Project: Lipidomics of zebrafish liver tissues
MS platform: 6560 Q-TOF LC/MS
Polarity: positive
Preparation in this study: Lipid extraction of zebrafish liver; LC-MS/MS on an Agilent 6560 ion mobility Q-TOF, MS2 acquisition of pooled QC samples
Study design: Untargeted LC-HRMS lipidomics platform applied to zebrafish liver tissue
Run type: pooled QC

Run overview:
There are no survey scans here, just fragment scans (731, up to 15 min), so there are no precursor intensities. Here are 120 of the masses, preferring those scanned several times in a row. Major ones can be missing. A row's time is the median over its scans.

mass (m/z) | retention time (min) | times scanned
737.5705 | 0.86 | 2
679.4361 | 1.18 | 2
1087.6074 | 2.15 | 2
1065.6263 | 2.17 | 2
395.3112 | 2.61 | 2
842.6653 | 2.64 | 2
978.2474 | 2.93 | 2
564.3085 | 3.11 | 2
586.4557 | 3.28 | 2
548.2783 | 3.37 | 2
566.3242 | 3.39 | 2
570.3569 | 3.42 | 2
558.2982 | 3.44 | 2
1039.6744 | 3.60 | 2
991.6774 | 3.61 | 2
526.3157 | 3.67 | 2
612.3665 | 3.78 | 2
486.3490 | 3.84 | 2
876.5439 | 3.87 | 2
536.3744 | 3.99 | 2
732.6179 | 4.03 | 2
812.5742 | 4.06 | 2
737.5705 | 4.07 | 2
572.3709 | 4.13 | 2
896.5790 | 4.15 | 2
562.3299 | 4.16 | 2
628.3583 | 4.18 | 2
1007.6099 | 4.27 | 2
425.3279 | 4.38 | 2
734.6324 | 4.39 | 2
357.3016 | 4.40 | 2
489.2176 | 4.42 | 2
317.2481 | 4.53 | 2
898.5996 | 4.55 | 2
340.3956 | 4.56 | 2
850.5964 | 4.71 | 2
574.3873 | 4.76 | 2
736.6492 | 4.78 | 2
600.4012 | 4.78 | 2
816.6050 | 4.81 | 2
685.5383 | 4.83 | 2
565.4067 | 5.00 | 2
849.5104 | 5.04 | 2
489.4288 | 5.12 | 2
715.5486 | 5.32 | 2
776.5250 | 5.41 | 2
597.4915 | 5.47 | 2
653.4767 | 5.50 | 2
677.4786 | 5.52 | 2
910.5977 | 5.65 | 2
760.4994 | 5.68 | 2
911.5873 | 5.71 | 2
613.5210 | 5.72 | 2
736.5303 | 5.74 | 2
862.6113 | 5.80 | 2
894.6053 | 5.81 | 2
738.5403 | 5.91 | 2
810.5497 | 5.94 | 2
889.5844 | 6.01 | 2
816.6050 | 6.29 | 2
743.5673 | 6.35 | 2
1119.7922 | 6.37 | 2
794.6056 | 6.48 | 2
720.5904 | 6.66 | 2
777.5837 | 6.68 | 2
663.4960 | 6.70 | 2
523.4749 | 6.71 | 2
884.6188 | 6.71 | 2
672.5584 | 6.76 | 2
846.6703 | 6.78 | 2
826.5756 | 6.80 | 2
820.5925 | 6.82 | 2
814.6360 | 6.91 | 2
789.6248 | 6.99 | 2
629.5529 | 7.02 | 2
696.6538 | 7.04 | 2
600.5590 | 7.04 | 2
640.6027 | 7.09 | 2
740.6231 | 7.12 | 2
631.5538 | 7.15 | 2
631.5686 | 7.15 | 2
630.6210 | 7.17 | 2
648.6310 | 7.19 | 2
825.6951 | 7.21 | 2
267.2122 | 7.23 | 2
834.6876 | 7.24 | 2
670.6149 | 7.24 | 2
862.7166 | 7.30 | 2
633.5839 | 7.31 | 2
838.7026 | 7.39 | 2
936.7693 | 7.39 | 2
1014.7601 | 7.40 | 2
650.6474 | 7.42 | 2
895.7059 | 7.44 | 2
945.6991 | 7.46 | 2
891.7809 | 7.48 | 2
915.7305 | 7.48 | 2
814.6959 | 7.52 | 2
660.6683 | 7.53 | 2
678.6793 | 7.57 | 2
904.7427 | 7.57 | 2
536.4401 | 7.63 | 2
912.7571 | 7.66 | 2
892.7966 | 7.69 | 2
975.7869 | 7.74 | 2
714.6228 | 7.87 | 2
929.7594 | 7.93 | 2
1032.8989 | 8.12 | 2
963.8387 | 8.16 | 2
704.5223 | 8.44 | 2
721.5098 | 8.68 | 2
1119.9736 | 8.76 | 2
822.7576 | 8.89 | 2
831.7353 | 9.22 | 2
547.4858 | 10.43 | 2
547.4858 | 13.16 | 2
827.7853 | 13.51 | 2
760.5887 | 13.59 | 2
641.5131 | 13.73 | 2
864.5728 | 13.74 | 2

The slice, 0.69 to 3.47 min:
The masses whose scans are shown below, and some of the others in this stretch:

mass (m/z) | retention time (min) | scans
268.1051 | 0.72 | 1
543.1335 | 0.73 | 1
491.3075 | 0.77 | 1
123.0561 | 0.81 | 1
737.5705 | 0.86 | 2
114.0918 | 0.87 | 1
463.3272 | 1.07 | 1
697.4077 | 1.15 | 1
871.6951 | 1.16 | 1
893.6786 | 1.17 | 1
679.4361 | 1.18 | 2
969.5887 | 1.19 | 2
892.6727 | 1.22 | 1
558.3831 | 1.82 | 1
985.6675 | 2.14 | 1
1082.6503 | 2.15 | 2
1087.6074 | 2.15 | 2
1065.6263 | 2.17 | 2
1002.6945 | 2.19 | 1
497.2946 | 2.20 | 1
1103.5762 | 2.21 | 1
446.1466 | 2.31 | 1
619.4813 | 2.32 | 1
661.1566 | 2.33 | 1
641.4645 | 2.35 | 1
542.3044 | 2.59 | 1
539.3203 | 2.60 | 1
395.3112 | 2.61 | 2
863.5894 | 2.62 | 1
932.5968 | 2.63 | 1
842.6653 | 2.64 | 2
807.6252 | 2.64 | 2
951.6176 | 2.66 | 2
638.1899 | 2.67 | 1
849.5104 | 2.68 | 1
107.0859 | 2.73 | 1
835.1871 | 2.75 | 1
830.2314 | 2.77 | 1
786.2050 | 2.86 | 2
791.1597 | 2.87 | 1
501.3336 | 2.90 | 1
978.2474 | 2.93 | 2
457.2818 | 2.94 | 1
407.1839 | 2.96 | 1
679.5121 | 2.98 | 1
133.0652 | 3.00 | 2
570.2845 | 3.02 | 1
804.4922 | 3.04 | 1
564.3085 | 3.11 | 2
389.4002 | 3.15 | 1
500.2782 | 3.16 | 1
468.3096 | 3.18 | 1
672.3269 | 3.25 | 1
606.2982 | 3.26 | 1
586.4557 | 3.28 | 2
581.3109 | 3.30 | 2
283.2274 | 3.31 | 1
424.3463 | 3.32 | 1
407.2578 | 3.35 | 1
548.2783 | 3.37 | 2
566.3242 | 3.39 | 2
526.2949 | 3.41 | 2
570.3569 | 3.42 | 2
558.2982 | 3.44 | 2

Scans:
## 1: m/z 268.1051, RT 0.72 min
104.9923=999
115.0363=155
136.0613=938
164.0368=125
Ion formula probably C10H14N5O4+. (p = 0.81).
Annotated peaks:
  136.0613 C5H6N5+

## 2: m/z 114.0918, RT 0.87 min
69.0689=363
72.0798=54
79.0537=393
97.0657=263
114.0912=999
Ion C6H12NO+, likely [M+H]+ of C6H11NO; structure open. (p = 0.97).
Annotated peaks:
  69.0689 C5H9+ (loss of CH3NO)
  72.0798 C4H10N+ (loss of C2H2O)
  79.0537 C6H7+ (loss of H2O + NH3)
  97.0657 C6H9O+ (loss of NH3)
  114.0912 C6H12NO+ precursor
Chance of each structure for C6H11NO [M+H]+:
  Caprolactam, OC1=NCCCCC1, p=25%
  cyclopentanecarboxamide, NC(=O)C1CCCC1, p=6%
  3-methylpent-3-enamide, CC=C(C)CC(N)=O, p=5%
  4-methylpent-3-enamide, CC(C)=CCC(N)=O, p=5%
  hex-5-enamide, C=CCCCC(N)=O, p=3%
  something else, p=56%

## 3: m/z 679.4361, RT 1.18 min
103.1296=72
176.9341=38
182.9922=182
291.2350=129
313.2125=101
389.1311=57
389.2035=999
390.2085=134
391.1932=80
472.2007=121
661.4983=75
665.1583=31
Ion formula probably C38H64O8P+. This scan alone may not settle the call. Much of the strong signal is not assigned to this ion.

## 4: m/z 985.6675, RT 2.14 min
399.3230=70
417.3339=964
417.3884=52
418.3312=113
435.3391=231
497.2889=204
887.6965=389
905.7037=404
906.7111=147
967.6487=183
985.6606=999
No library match. No confident formula. Losses from the precursor: H2O to 967.6487, SO3 to 905.7037.

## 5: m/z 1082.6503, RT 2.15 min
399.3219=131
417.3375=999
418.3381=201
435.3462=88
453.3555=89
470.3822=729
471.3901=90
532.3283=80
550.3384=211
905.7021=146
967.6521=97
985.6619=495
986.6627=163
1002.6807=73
[2M+NH4]+ of C27H48O8S; probably 5b-Cyprinol sulfate, CC(CCCC(CO)COS(=O)(=O)O)C1CCC2C3C(O)CC4CC(O)CCC4(C)C3CC(O)C12C or a near isomer. (p = 0.74). Likely class: Steroids and steroid derivatives. This ion alone may not settle the call.
Annotated peaks:
  435.3462 C27H47O4+
  967.6521 C51H99O12S2+
  985.6619 C54H97O13S+ (loss of H3NO3S)

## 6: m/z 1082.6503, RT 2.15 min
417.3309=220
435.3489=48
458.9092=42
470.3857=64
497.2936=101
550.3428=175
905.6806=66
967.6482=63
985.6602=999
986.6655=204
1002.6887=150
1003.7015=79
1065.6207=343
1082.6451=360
[2M+NH4]+ of C27H48O8S; probably 5b-Cyprinol sulfate, CC(CCCC(CO)COS(=O)(=O)O)C1CCC2C3C(O)CC4CC(O)CCC4(C)C3CC(O)C12C or a near isomer. (p = 0.72). Likely class: Steroids and steroid derivatives. This ion alone may not settle the call.
Annotated peaks:
  985.6602 C54H97O13S+ (loss of H3NO3S)
  1002.6887 C54H100NO13S+ (loss of SO3)
  1065.6207 C54H97O16S2+ (loss of NH3)
  1082.6451 C54H100NO16S2+ precursor

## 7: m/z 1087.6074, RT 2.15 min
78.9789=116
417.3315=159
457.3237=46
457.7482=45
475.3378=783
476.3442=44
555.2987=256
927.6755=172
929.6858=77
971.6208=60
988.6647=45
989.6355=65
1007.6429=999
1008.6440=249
Appears at about the same time as scan 5, and together they fit one molecule, C27H48O8S, as [2M+NH4]+ there and [2M+Na]+ here. [2M+Na]+ of C27H48O8S; probably 5b-Cyprinol sulfate, CC(CCCC(CO)COS(=O)(=O)O)C1CCC2C3C(O)CC4CC(O)CCC4(C)C3CC(O)C12C or a near isomer. (p = 0.72). Likely class: Steroids and steroid derivatives. This ion alone may not settle the call.
Annotated peaks:
  78.9789 C2NaO2+
  417.3315 C25H46NaO3+
  989.6355 C54H94NaO12S+ (loss of H2O4S)
  1007.6429 C54H96NaO13S+ (loss of SO3)

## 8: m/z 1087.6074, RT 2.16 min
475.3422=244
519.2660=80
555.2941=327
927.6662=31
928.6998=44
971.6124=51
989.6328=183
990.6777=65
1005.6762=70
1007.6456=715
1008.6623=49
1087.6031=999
Comes out with scan 5, and the two masses fit one molecule, C27H48O8S, as [2M+NH4]+ there and [2M+Na]+ here. So this ion is probably C54H96NaO16S2+.
Annotated peaks:
  989.6328 C54H94NaO12S+ (loss of H2O4S)
  1007.6456 C54H96NaO13S+ (loss of SO3)
  1087.6031 C54H96NaO16S2+ precursor

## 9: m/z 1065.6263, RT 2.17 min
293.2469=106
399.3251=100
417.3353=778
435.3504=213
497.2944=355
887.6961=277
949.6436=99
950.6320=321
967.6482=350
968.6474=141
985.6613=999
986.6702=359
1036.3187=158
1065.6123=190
Comes out with scan 5, and the two masses fit one molecule, C27H48O8S, as [2M+NH4]+ there and [2M+H]+ here. The ion is then C54H97O16S2+.
Annotated peaks:
  293.2469 C19H33O2+
  399.3251 C27H43O2+
  417.3353 C27H45O3+
  435.3504 C24H51O4S+
  967.6482 C54H95O12S+ (loss of H2O4S)
  985.6613 C54H97O13S+ (loss of SO3)
  1065.6123 C54H97O16S2+ precursor

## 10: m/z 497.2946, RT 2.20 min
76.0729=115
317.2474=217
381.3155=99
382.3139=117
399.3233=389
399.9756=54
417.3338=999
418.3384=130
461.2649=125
Elutes with scan 5, and the two masses fit one molecule, C27H48O8S, as [2M+NH4]+ there and [M+H-2H2O]+ here. Going by this scan only: Composition C25H46NaO6S+; not identified further. (p = 0.92).
Annotated peaks:
  381.3155 C22H46NaOS+
  399.3233 C25H44NaO2+ (loss of H2O4S)
  417.3338 C25H46NaO3+ (loss of SO3)

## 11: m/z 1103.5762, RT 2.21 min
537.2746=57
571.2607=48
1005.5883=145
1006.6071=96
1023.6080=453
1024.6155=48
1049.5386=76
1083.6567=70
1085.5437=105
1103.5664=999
Elutes with scan 5, and together they fit one molecule, C27H48O8S, as [2M+NH4]+ there and [2M+K]+ here. Going by this scan only: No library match. No confident formula. Losses from the precursor: 3 H2O to 1049.5386, H3PO4 to 1005.5883.

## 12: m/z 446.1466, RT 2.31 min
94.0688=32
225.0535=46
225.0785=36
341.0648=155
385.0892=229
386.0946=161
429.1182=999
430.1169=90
Ion C22H24NO9+, likely [M+NH4]+ of C22H20O9; structure open. (p = 0.91). Likely class: Carboxylic acids and derivatives.
Annotated peaks:
  225.0535 C14H9O3+
  341.0648 C18H13O7+
  385.0892 C20H17O8+ (loss of C2H7NO)
  429.1182 C22H21O9+ (loss of NH3)
Chance of each structure for C22H20O9 [M+NH4]+:
  O=C1OCCOCCOC(=O)c2ccc(cc2)C(=O)OCCOC(=O)c2ccc1cc2, p=44%
  O=C1OCCOCCOC(=O)c2cccc(c2)C(=O)OCCOC(=O)c2cccc1c2, p=25%
  something else, p=31%

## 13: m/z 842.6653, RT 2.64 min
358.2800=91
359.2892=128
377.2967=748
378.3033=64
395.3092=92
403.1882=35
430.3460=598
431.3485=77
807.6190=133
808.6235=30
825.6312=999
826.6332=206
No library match. No confident formula. Losses from the precursor: NH3 to 825.6312, H2O + NH3 to 807.6190.

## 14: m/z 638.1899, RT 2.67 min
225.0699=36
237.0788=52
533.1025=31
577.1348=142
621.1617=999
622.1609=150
Ion formula probably C32H32NO13+. (p = 0.52).
Annotated peaks:
  577.1348 C30H25O12+ (loss of C2H7NO)
  621.1617 C32H29O13+ (loss of NH3)

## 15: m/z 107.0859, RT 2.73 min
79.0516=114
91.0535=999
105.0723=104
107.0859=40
Composition C8H11+; not identified further. (p = 1.00).
Annotated peaks:
  91.0535 C7H7+ (loss of CH4)
  107.0859 C8H11+ precursor

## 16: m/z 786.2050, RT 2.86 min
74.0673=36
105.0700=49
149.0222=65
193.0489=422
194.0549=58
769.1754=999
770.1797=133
Tentatively O=C1OCCOC(=O)c2ccc(cc2)C(=O)OCCOC(=O)c2ccc(cc2)C(=O)OCCOC(=O)c2ccc(cc2)C(=O)OCCOC(=O)c2ccc1cc2 (C40H32O16, [M+NH4]+). (p = 0.50).
Annotated peaks:
  105.0700 C8H9+
  149.0222 C8H5O3+
  193.0489 C10H9O4+
  769.1754 C40H33O16+ (loss of NH3)
Chance of each structure for C40H32O16 [M+NH4]+:
  O=C1OCCOC(=O)c2ccc(cc2)C(=O)OCCOC(=O)c2ccc(cc2)C(=O)OCCOC(=O)c2ccc(cc2)C(=O)OCCOC(=O)c2ccc1cc2, p=50%
  something else, p=50%

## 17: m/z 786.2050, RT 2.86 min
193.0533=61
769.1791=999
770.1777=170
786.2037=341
Ion C40H36NO16+, likely [M+NH4]+ of C40H32O16; structure open. This scan alone may not settle the call. (p = 0.78).
Annotated peaks:
  769.1791 C40H33O16+ (loss of NH3)
  786.2037 C40H36NO16+ precursor
Chance of each structure for C40H32O16 [M+NH4]+:
  O=C1OCCOC(=O)c2ccc(cc2)C(=O)OCCOC(=O)c2ccc(cc2)C(=O)OCCOC(=O)c2ccc(cc2)C(=O)OCCOC(=O)c2ccc1cc2, p=37%
  something else, p=63%

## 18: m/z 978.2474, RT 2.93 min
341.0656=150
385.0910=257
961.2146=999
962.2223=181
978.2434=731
[M+NH4]+ of C50H40O20, probably O=C1OCCOC(=O)c2ccc(cc2)C(=O)OCCOC(=O)c2ccc(cc2)C(=O)OCCOC(=O)c2ccc(cc2)C(=O)OCCOC(=O)c2ccc(cc2)C(=O)OCCOC(=O)c2ccc1cc2. This scan alone may not settle the call. (p = 0.75).
Annotated peaks:
  341.0656 C18H13O7+
  385.0910 C20H17O8+
  961.2146 C50H41O20+ (loss of NH3)
  962.2223 C50H42O20+•
  978.2434 C50H44NO20+ precursor
Chance of each structure for C50H40O20 [M+NH4]+:
  O=C1OCCOC(=O)c2ccc(cc2)C(=O)OCCOC(=O)c2ccc(cc2)C(=O)OCCOC(=O)c2ccc(cc2)C(=O)OCCOC(=O)c2ccc(cc2)C(=O)OCCOC(=O)c2ccc1cc2, p=75%
  something else, p=25%

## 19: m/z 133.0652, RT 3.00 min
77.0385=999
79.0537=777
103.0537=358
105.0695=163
Ion C9H9O+, likely [M+H]+ of C9H8O; structure open. (p = 0.89).
Annotated peaks:
  77.0385 C6H5+ (loss of C3H4O)
  79.0537 C6H7+ (loss of C3H2O)
  103.0537 C8H7+ (loss of CH2O)
  105.0695 C8H9+ (loss of CO)

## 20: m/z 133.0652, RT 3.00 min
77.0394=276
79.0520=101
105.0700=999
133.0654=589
Composition C9H9O+; not identified further. (p = 1.00).
Annotated peaks:
  77.0394 C6H5+ (loss of C3H4O)
  105.0700 C8H9+ (loss of CO)
  133.0654 C9H9O+ precursor
Chance of each structure for C9H8O [M+H]+:
  cinnamaldehyde, O=CC=Cc1ccccc1, p=15%
  tetracyclo[3.3.0.02,4.03,6]oct-7-ene-5-carbaldehyde, O=CC12C3C=CC1C1C3C12, p=3%
  something else, p=82%

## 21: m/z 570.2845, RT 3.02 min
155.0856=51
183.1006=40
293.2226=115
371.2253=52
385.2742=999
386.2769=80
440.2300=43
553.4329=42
Ion formula probably C28H45NO9P+. This scan alone may not settle the call. (p = 0.79).
Annotated peaks:
  155.0856 C12H11+
  183.1006 C10H15O3+
  293.2226 C15H34O3P+
  385.2742 C25H37O3+

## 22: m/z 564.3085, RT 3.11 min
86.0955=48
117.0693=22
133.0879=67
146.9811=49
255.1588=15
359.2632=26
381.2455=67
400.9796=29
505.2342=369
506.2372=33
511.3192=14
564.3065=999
Tentatively the lipid LPC 20:5 (C28H48NO7P, [M+Na]+). (p = 0.54).
Annotated peaks:
  86.0955 C5H12N+
  117.0693 C9H9+
  146.9811 C2H5NaO4P+
  255.1588 C14H23O4+
  505.2342 C25H39NaO7P+ (loss of C3H9N)
  564.3065 C28H48NNaO7P+ precursor

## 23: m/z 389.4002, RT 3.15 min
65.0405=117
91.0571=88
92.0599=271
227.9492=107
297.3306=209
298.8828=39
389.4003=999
Composition C27H50N+; not identified further. What was isolated is the M+1 isotope of that ion.

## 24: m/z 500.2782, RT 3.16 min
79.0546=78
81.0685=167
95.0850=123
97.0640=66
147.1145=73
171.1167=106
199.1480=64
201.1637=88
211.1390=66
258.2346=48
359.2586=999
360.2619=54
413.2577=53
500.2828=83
lysophosphatidylethanolamine; LPE 20:5; C25H42NO7P; [M+H]+.
Annotated peaks:
  79.0546 C6H7+
  95.0850 C7H11+
  97.0640 C6H9O+
  171.1167 C13H15+
  199.1480 C15H19+
  201.1637 C15H21+
  359.2586 C23H35O3+

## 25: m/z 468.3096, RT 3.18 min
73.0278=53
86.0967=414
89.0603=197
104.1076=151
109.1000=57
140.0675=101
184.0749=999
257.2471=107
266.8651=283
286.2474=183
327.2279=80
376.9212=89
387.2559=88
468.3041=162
Fragments are those of a lysophosphatidylcholine. Mass fits LPC 14:0, C22H46NO7P, as [M+H]+.
Annotated peaks:
  73.0278 C3H5O2+
  86.0967 C5H12N+
  89.0603 C4H9O2+
  104.1076 C5H14NO+
  109.1000 C8H13+
  184.0749 C12H10NO+
  257.2471 C16H33O2+
  327.2279 C15H36O5P+
  468.3041 C22H47NO7P+ precursor

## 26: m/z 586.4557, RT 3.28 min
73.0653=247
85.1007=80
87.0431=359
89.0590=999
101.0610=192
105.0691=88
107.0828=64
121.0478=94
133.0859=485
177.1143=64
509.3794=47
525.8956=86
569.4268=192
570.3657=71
Tentatively CCCCCCCCCCCOCCOCCOCCOCCOCCOCCOCCOCCOCCO or a related isomer (C29H60O10, [M+NH4]+). (p = 0.64). Likely class: Organooxygen compounds.
Annotated peaks:
  73.0653 C4H9O+
  85.1007 C6H13+
  87.0431 C4H7O2+
  89.0590 C4H9O2+
  105.0691 C8H9+
  133.0859 C6H13O3+
  569.4268 C29H61O10+ (loss of NH3)

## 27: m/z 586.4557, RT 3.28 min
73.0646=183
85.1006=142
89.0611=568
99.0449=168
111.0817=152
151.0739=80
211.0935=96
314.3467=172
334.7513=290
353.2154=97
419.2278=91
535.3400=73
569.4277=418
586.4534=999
Ion formula probably C29H64NO10+.

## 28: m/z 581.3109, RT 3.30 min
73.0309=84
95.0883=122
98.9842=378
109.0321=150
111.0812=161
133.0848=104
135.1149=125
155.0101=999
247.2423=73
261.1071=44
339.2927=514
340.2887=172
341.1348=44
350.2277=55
Tentatively the lipid LPI 18:1 (C27H51O12P, [M+H-H2O]+). (p = 0.52).
Annotated peaks:
  98.9842 H4O4P+
  111.0812 C7H11O+
  133.0848 C6H13O3+
  155.0101 C3H8O5P+
  247.2423 C18H31+
  341.1348 C13H26O8P+

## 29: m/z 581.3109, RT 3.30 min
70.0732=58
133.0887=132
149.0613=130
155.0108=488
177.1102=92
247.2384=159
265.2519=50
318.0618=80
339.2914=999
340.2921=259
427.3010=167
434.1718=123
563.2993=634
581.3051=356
Composition C27H50O11P+; not identified further. This scan alone may not settle the call.

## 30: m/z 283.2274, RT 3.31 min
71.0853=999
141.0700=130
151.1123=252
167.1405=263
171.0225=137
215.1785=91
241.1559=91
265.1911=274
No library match. Tentative formulas, best first: C17H31O3+ 0.16. Fragments with one fitting formula: 151.1123 C10H15O+, 71.0853 C5H11+.

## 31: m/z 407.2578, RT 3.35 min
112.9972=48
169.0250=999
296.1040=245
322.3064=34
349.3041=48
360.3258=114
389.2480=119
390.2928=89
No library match. Tentative formulas, best first: C22H35N2O5+ 0.50; C20H40O6P+ 0.49. Top candidate: [M+H]+ of C22H34N2O5. If C22H35N2O5+: assigned product ions: 169.0250 C6H5N2O4+, 112.9972 C3HN2O3+.

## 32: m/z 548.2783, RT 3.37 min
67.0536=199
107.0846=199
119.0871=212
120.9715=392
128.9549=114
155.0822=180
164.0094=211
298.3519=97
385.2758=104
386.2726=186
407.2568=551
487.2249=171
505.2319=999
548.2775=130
Tentatively the lipid LPE 22:6 (C27H44NO7P, [M+Na]+). (p = 0.51).
Annotated peaks:
  67.0536 C5H7+
  107.0846 C8H11+
  385.2758 C25H37O3+
  505.2319 C25H39NaO7P+ (loss of C2H5N)
  548.2775 C27H44NNaO7P+ precursor

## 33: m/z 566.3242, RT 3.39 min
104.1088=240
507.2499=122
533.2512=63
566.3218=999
Ion formula probably C28H50NNaO7P+.

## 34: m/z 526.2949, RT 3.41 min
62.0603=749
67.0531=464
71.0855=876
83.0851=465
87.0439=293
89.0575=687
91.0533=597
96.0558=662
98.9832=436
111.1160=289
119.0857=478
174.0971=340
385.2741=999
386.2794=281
Elutes with scan 32, and the two masses fit one molecule, C27H44NO7P, as [M+Na]+ there and [M+H]+ here. Level 3: LPE 22:6 | C27H44NO7P | [M+H]+.
Annotated peaks:
  62.0603 C2H8NO+
  71.0855 C5H11+
  83.0851 C6H11+
  87.0439 C4H7O2+
  91.0533 C7H7+
  98.9832 H4O4P+
  111.1160 C8H15+
  119.0857 C9H11+
  385.2741 C25H37O3+

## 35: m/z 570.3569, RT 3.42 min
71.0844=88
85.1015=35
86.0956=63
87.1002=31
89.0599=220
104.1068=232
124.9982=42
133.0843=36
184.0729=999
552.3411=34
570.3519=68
Lipid: LPC 22:5 (C30H52NO7P, [M+H]+). Double-bond position and branching are not determined.
Annotated peaks:
  71.0844 C5H11+
  86.0956 C5H12N+
  104.1068 C5H14NO+
  184.0729 C5H15NO4P+
  570.3519 C30H53NO7P+ precursor

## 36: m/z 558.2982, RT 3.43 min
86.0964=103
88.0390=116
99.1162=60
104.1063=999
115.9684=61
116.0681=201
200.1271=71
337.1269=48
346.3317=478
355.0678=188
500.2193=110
Tentatively the lipid LPC 18:2 (C26H50NO7P, [M+K]+). This scan alone may not settle the call. (p = 0.70).
Annotated peaks:
  86.0964 C5H12N+
  88.0390 C3H6NO2+
  99.1162 C7H15+
  104.1063 C5H14NO+
  200.1271 C10H18NO3+
  346.3317 C20H44NO3+
  500.2193 C22H40KNO7P+ (loss of C4H10)

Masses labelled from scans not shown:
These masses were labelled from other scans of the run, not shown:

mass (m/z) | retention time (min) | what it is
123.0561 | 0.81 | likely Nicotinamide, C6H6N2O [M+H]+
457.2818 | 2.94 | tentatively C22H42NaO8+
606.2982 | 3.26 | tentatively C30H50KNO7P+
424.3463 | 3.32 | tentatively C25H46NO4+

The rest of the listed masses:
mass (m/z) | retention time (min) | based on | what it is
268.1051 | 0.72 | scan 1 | tentatively C10H14N5O4+
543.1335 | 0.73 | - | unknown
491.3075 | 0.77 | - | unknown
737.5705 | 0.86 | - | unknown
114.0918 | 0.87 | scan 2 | probably C6H11NO [M+H]+
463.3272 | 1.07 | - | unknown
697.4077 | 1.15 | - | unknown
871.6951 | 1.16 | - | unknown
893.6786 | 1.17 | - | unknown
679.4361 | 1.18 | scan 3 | tentatively C38H64O8P+ (the spectrum may be mixed)
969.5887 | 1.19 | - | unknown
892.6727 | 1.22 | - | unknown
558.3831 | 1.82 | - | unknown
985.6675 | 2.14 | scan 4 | unknown
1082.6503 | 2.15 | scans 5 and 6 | likely 5b-Cyprinol sulfate or an isomer, C27H48O8S [2M+NH4]+
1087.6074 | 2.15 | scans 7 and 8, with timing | probably [2M+Na]+ of the molecule that gives 1082.6503 (likely 5b-Cyprinol sulfate or an isomer)
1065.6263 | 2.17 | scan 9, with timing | probably [2M+H]+ of the molecule that gives 1082.6503 (likely 5b-Cyprinol sulfate or an isomer)
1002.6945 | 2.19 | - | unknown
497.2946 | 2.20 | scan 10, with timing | C25H46NaO6S+, though it may just be [M+H-2H2O]+ of the molecule that gives 1082.6503 (likely 5b-Cyprinol sulfate or an isomer)
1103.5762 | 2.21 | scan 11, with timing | probably [2M+K]+ of the molecule that gives 1082.6503 (likely 5b-Cyprinol sulfate or an isomer)
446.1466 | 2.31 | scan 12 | probably C22H20O9 [M+NH4]+
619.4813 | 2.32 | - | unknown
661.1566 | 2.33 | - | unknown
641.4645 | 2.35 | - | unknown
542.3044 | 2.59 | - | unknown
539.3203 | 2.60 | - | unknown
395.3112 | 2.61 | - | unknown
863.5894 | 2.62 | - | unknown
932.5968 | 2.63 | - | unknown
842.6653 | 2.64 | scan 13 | unknown
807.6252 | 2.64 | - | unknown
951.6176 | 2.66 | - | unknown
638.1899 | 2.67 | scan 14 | tentatively C32H32NO13+
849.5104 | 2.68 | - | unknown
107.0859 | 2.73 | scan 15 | C8H11+
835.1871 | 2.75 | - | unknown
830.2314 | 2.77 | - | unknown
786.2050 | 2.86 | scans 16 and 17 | tentatively O=C1OCCOC(=O)c2ccc(cc2)C(=O)OCCOC(=O)c2ccc(cc2)C(=O)OCCOC(=O)c2ccc(cc2)C(=O)OCCOC(=O)c2ccc1cc2, C40H32O16 [M+NH4]+, usually a lab contaminant
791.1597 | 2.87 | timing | probably [M+Na]+ of the molecule that gives 786.2050 (C40H32O16), usually a lab contaminant
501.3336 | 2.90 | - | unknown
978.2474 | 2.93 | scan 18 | likely O=C1OCCOC(=O)c2ccc(cc2)C(=O)OCCOC(=O)c2ccc(cc2)C(=O)OCCOC(=O)c2ccc(cc2)C(=O)OCCOC(=O)c2ccc(cc2)C(=O)OCCOC(=O)c2ccc1cc2, C50H40O20 [M+NH4]+, usually a lab contaminant
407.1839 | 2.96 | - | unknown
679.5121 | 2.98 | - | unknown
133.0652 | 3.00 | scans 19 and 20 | probably C9H8O [M+H]+
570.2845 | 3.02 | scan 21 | tentatively C28H45NO9P+
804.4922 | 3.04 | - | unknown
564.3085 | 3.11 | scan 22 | tentatively LPC 20:5, C28H48NO7P [M+Na]+
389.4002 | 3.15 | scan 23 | perhaps an isotope peak of C27H50N+
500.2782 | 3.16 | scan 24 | LPE 20:5, C25H42NO7P [M+H]+
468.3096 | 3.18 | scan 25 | LPC 14:0, C22H46NO7P [M+H]+
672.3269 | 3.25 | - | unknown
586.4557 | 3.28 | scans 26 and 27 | tentatively CCCCCCCCCCCOCCOCCOCCOCCOCCOCCOCCOCCOCCO or an isomer, C29H60O10 [M+NH4]+, usually a lab contaminant
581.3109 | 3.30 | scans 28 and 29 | tentatively LPI 18:1, C27H51O12P [M+H-H2O]+
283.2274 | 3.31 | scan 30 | unknown
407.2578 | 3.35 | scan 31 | unknown
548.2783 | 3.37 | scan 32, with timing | probably [M+Na]+ of the molecule that gives 526.2949 (LPE 22:6)
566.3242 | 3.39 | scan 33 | tentatively C28H50NNaO7P+
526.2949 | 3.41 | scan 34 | LPE 22:6, C27H44NO7P [M+H]+
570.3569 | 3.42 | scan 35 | LPC 22:5, C30H52NO7P [M+H]+
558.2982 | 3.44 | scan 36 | tentatively LPC 18:2, C26H50NO7P [M+K]+

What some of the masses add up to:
- At 2.15 min, 4 masses probably come from one molecule, likely 5b-Cyprinol sulfate or an isomer (C27H48O8S): 1082.6503 [2M+NH4]+, 1065.6263 [2M+H]+, 1087.6074 [2M+Na]+ and 1103.5762 [2M+K]+.
- At 2.86 min, 2 masses probably come from one molecule, tentatively O=C1OCCOC(=O)c2ccc(cc2)C(=O)OCCOC(=O)c2ccc(cc2)C(=O)OCCOC(=O)c2ccc(cc2)C(=O)OCCOC(=O)c2ccc1cc2 (C40H32O16), usually a lab contaminant: 786.2050 [M+NH4]+ and 791.1597 [M+Na]+.
- At 3.41 min, 2 masses probably come from one molecule, LPE 22:6 (C27H44NO7P): 526.2949 [M+H]+ and 548.2783 [M+Na]+.